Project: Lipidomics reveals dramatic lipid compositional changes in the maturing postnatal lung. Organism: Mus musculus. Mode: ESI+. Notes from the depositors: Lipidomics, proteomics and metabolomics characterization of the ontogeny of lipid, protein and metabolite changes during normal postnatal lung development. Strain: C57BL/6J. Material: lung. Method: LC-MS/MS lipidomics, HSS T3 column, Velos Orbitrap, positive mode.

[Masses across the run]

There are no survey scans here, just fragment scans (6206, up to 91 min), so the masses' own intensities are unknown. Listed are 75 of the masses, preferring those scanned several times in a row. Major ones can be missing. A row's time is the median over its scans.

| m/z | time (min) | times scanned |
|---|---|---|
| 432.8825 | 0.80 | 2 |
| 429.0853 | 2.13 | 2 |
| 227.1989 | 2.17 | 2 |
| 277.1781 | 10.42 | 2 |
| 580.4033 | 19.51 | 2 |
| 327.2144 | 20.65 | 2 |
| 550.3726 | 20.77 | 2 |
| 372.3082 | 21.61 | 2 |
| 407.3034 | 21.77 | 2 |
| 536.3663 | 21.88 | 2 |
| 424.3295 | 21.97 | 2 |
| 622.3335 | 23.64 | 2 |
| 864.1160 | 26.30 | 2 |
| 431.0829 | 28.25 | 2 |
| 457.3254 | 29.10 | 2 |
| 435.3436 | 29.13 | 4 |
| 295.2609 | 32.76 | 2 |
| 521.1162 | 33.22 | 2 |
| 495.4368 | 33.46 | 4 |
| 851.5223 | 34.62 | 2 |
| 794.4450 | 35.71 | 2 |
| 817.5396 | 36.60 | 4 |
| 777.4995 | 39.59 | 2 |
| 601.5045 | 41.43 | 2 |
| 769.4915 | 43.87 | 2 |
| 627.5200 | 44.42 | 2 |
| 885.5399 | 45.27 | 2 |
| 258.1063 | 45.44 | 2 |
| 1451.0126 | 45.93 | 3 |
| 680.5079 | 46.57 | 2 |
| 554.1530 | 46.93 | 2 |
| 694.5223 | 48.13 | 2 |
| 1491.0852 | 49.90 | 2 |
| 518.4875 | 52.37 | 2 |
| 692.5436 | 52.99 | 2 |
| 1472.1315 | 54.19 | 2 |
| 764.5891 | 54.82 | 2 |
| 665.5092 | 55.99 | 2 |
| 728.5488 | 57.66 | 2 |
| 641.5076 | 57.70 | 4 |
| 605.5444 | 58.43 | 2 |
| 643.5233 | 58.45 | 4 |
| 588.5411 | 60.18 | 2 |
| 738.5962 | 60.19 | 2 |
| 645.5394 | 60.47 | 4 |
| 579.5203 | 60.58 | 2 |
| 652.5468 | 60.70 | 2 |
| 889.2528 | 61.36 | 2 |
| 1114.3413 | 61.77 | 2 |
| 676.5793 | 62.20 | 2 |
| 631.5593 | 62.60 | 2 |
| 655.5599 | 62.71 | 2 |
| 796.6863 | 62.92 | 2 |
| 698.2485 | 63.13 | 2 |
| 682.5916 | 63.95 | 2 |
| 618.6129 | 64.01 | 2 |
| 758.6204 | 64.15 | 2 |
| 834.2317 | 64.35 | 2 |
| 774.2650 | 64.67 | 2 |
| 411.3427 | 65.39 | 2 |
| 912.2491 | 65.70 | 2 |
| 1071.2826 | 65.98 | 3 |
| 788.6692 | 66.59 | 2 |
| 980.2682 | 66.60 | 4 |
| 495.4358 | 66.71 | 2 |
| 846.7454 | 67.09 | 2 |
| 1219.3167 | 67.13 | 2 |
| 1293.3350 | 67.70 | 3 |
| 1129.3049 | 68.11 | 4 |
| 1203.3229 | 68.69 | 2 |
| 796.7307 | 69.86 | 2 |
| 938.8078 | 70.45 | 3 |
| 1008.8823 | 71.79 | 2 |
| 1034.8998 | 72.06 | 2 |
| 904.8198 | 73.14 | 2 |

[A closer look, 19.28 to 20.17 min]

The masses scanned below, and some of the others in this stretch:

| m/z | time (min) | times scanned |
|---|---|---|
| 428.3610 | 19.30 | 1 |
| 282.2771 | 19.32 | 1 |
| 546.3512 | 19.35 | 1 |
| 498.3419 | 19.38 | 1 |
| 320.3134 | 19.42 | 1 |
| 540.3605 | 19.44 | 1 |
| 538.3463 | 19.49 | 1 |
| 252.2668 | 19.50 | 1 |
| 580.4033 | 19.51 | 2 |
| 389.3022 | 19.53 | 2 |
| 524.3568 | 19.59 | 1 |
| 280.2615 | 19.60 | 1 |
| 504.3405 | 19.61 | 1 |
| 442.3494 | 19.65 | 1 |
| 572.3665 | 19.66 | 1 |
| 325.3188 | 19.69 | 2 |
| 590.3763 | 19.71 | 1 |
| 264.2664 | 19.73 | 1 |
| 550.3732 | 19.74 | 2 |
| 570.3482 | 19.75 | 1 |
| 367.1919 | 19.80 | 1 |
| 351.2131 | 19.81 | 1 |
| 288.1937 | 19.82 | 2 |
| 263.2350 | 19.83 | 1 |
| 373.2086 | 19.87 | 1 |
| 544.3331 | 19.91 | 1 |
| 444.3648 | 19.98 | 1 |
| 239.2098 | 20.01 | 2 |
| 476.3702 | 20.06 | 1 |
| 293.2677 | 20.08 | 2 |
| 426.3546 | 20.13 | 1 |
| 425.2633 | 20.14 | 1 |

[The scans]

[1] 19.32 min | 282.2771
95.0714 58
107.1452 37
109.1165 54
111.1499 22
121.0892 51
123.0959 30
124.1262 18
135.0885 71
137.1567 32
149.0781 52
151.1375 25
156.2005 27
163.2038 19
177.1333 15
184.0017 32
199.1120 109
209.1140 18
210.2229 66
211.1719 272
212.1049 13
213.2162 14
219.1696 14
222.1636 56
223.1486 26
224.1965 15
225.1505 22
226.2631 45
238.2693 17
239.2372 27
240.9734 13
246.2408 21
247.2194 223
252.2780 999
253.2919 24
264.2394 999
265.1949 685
Tentative composition C18H36NO+. Some main peaks are unassigned, so the spectrum may be mixed.

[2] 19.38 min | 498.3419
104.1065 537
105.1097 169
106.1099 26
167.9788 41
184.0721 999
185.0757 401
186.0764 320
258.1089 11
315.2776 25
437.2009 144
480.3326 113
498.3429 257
Tentative composition C24H51NO7P+. What was isolated is the M+2 isotope of that ion.

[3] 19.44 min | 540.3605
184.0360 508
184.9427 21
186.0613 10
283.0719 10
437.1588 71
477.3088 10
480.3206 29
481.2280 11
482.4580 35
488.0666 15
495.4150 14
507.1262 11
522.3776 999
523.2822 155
Tentative composition C26H55NO8P+. This scan alone may not settle the call. Some main peaks are unassigned, so the spectrum may be mixed.

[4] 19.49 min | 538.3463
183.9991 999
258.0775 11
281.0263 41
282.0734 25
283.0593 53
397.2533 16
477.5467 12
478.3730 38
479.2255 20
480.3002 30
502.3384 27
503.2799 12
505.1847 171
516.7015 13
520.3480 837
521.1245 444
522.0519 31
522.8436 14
Tentative composition C26H53NO8P+. Some main peaks are unassigned, so the spectrum may be mixed.

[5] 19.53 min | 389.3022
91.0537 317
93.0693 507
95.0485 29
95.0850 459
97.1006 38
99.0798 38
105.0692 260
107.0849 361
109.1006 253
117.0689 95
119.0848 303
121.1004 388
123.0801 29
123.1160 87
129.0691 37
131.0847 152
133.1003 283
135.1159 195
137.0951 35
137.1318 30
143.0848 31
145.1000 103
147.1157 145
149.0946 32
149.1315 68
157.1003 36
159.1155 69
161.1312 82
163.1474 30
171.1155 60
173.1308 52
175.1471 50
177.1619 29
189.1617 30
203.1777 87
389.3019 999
Composition C25H41O3+; not identified further.
Fragment ions: 91.0537 = C7H7+ | 93.0693 = C7H9+ | 95.0485 = C6H7O+ | 95.0850 = C7H11+ | 97.1006 = C7H13+ | 99.0798 = C6H11O+ | 105.0692 = C8H9+ | 107.0849 = C8H11+ | 109.1006 = C8H13+ | 117.0689 = C9H9+ | 119.0848 = C9H11+ | 121.1004 = C9H13+ | 123.0801 = C8H11O+ | 123.1160 = C9H15+ | 129.0691 = C10H9+ | 131.0847 = C10H11+ | 133.1003 = C10H13+ | 135.1159 = C10H15+ | 137.0951 = C9H13O+ | 137.1318 = C10H17+ | 143.0848 = C11H11+ | 145.1000 = C11H13+ | 147.1157 = C11H15+ | 149.0946 = C10H13O+ | 149.1315 = C11H17+ | 157.1003 = C12H13+ | 159.1155 = C12H15+ | 161.1312 = C12H17+ | 163.1474 = C12H19+ | 171.1155 = C13H15+ | 173.1308 = C13H17+ | 175.1471 = C13H19+ | 177.1619 = C13H21+ | 189.1617 = C14H21+ | 203.1777 = C15H23+ | 389.3019 = C25H41O3+ precursor

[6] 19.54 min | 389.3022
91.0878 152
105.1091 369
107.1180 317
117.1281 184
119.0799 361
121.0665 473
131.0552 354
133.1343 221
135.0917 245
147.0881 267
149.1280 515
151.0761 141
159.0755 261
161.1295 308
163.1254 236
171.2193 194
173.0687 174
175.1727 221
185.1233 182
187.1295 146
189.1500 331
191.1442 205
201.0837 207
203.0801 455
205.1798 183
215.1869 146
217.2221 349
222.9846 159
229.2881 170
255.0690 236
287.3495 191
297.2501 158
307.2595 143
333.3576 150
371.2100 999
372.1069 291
Composition C25H41O3+; not identified further. This scan alone may not settle the call. Some main peaks are unassigned, so the spectrum may be mixed.

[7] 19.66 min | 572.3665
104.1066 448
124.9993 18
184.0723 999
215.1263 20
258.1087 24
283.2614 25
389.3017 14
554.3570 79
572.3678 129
[M+H]+ of LPC 22:4, C30H54NO7P (rule-based lipid annotation). Double-bond position and branching are not determined.
Fragment ions: 104.1066 = C5H14NO+ | 184.0723 = C5H15NO4P+ | 554.3570 = C30H53NO6P+ loss of H2O | 572.3678 = C30H55NO7P+ precursor

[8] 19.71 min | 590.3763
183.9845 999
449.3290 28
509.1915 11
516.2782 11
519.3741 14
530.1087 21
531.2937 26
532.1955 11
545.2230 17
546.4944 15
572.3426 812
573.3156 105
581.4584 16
Tentative composition C30H57NO8P+. Another ion of the same compound would help confirm this. Some main peaks are unassigned, so the spectrum may be mixed.

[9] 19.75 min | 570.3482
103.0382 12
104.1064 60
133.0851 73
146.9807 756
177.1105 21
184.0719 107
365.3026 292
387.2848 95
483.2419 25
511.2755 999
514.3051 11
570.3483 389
Likely formula C28H54NO7P ([M+Na]+, ion C28H54NNaO7P+). Class: Glycerophospholipids.
Fragment ions: 104.1064 = C5H14NO+ | 146.9807 = C2H5NaO4P+ | 387.2848 = C23H40NaO3+ | 511.2755 = C25H45NaO7P+ loss of C3H9N | 570.3483 = C28H54NNaO7P+ precursor

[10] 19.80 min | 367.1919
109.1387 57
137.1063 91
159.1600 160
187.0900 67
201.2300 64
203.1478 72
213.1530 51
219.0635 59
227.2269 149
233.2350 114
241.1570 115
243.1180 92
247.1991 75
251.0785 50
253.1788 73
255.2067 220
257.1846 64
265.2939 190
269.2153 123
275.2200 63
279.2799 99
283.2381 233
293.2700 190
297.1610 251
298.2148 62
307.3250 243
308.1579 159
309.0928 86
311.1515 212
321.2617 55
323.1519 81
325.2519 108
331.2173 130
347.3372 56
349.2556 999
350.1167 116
Precursor loses HCl to 331.2173, H3PO4 to 269.2153. Low-mass fragments fit 159.1600 C7H19N4+, 137.1063 C8H13N2+.

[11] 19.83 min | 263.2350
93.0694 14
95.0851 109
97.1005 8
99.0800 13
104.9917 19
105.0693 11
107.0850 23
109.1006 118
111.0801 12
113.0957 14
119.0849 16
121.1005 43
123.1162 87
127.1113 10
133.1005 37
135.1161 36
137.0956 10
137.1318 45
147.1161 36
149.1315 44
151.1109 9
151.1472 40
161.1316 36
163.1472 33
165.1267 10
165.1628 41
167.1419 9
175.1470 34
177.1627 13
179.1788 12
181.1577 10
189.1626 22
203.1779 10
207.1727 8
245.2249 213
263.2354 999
Composition C18H31O+; not identified further. Class: Fatty Acyls.
Fragment ions: 93.0694 = C7H9+ | 95.0851 = C7H11+ | 99.0800 = C6H11O+ | 105.0693 = C8H9+ | 107.0850 = C8H11+ | 109.1006 = C8H13+ | 111.0801 = C7H11O+ | 113.0957 = C7H13O+ | 119.0849 = C9H11+ | 121.1005 = C9H13+ | 123.1162 = C9H15+ | 127.1113 = C8H15O+ | 133.1005 = C10H13+ | 135.1161 = C10H15+ | 137.0956 = C9H13O+ | 137.1318 = C10H17+ | 147.1161 = C11H15+ | 149.1315 = C11H17+ | 151.1109 = C10H15O+ | 151.1472 = C11H19+ | 161.1316 = C12H17+ | 163.1472 = C12H19+ | 165.1267 = C11H17O+ loss of C7H14 | 165.1628 = C12H21+ loss of C6H10O | 167.1419 = C11H19O+ loss of C7H12 | 175.1470 = C13H19+ loss of C5H12O | 177.1627 = C13H21+ loss of C5H10O | 179.1788 = C13H23+ loss of C5H8O | 181.1577 = C12H21O+ loss of C6H10 | 189.1626 = C14H21+ loss of C4H10O | 203.1779 = C15H23+ loss of C3H8O | 245.2249 = C18H29+ loss of H2O | 263.2354 = C18H31O+ precursor

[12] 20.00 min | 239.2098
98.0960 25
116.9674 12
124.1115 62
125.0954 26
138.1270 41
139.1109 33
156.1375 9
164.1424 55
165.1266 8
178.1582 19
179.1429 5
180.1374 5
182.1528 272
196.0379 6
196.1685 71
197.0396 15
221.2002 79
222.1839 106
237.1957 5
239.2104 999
Likely formula C14H26N2O ([M+H]+, ion C14H27N2O+).
Fragment ions: 98.0960 = C6H12N+ | 124.1115 = C8H14N+ | 125.0954 = C8H13O+ | 138.1270 = C9H16N+ | 139.1109 = C9H15O+ | 164.1424 = C11H18N+ loss of C3H9NO | 178.1582 = C12H20N+ loss of C2H7NO | 182.1528 = C11H20NO+ loss of C3H7N | 196.1685 = C12H22NO+ loss of C2H5N | 221.2002 = C14H25N2+ loss of H2O | 222.1839 = C14H24NO+ loss of NH3 | 239.2104 = C14H27N2O+ precursor

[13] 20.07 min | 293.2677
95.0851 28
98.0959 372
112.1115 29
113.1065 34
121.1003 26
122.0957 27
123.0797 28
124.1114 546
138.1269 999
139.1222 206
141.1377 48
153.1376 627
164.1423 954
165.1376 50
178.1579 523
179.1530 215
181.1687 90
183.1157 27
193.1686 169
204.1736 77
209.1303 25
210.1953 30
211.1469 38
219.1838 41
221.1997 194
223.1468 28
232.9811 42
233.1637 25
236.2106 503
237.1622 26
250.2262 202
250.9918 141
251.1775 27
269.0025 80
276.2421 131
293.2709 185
Likely formula C17H32N4 ([M+H]+, ion C17H33N4+).
Fragment ions: 98.0959 = C6H12N+ | 124.1114 = C8H14N+ | 138.1269 = C9H16N+ | 139.1222 = C8H15N2+ | 141.1377 = C8H17N2+ | 153.1376 = C9H17N2+ | 164.1423 = C11H18N+ | 165.1376 = C10H17N2+ | 178.1579 = C12H20N+ | 179.1530 = C11H19N2+ | 181.1687 = C11H21N2+ | 193.1686 = C12H21N2+ | 204.1736 = C14H22N+ loss of C3H11N3 | 219.1838 = C14H23N2+ loss of C3H10N2 | 221.1997 = C14H25N2+ loss of C3H8N2 | 236.2106 = C14H26N3+ loss of C3H7N | 250.2262 = C15H28N3+ loss of C2H5N | 276.2421 = C17H30N3+ loss of NH3 | 293.2709 = C17H33N4+ precursor

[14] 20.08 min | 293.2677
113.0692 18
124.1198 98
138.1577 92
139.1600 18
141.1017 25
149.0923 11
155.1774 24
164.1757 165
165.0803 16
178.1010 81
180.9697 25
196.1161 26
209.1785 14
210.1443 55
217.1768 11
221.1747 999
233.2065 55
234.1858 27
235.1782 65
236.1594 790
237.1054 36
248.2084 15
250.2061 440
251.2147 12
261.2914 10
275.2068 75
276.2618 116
Composition C17H33N4+; not identified further. This scan alone may not settle the call. Some main peaks are unassigned, so the spectrum may be mixed.

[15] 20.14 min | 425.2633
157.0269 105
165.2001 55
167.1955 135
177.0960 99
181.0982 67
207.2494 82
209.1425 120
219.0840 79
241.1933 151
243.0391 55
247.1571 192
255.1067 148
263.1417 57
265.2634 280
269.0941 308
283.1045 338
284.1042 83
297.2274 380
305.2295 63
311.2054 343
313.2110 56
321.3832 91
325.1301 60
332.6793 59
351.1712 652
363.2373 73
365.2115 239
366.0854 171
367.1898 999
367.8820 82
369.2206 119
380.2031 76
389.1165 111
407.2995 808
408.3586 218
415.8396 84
Tentative composition C25H38NaO4+. Another ion of the same compound would help confirm this.

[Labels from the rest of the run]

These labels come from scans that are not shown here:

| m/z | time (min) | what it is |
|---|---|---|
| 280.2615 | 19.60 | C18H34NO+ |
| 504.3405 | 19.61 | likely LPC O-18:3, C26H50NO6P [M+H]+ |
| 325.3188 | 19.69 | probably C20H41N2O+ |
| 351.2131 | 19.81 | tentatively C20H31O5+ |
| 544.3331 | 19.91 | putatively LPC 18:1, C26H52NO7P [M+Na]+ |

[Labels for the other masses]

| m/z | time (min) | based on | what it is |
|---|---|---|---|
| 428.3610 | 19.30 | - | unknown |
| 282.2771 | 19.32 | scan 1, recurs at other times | tentatively C18H36NO+ (the spectrum may be mixed) (perhaps background, or a peak's tail) |
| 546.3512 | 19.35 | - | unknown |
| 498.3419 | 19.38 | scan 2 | perhaps an isotope peak of C24H51NO7P+ |
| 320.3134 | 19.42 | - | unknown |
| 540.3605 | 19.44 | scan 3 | tentatively C26H55NO8P+ (the spectrum may be mixed) |
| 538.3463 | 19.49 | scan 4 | tentatively C26H53NO8P+ (the spectrum may be mixed) |
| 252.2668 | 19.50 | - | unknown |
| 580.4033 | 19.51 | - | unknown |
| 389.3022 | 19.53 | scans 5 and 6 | C25H41O3+ |
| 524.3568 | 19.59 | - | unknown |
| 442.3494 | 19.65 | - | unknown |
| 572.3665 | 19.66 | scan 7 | LPC 22:4, C30H54NO7P [M+H]+ |
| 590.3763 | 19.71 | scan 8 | tentatively C30H57NO8P+ (the spectrum may be mixed) |
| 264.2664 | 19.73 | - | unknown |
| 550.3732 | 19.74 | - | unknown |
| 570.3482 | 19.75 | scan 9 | probably C28H54NO7P [M+Na]+ |
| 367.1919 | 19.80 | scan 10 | unknown |
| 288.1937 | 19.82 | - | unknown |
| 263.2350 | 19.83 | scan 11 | C18H31O+ |
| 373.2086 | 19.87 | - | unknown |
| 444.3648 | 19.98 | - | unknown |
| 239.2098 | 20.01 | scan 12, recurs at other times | probably C14H26N2O [M+H]+ (perhaps background, or a peak's tail) |
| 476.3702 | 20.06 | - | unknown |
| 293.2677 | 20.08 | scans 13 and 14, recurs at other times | probably C17H32N4 [M+H]+ (perhaps background, or a peak's tail) |
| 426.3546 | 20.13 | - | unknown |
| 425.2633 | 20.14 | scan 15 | tentatively C25H38NaO4+ |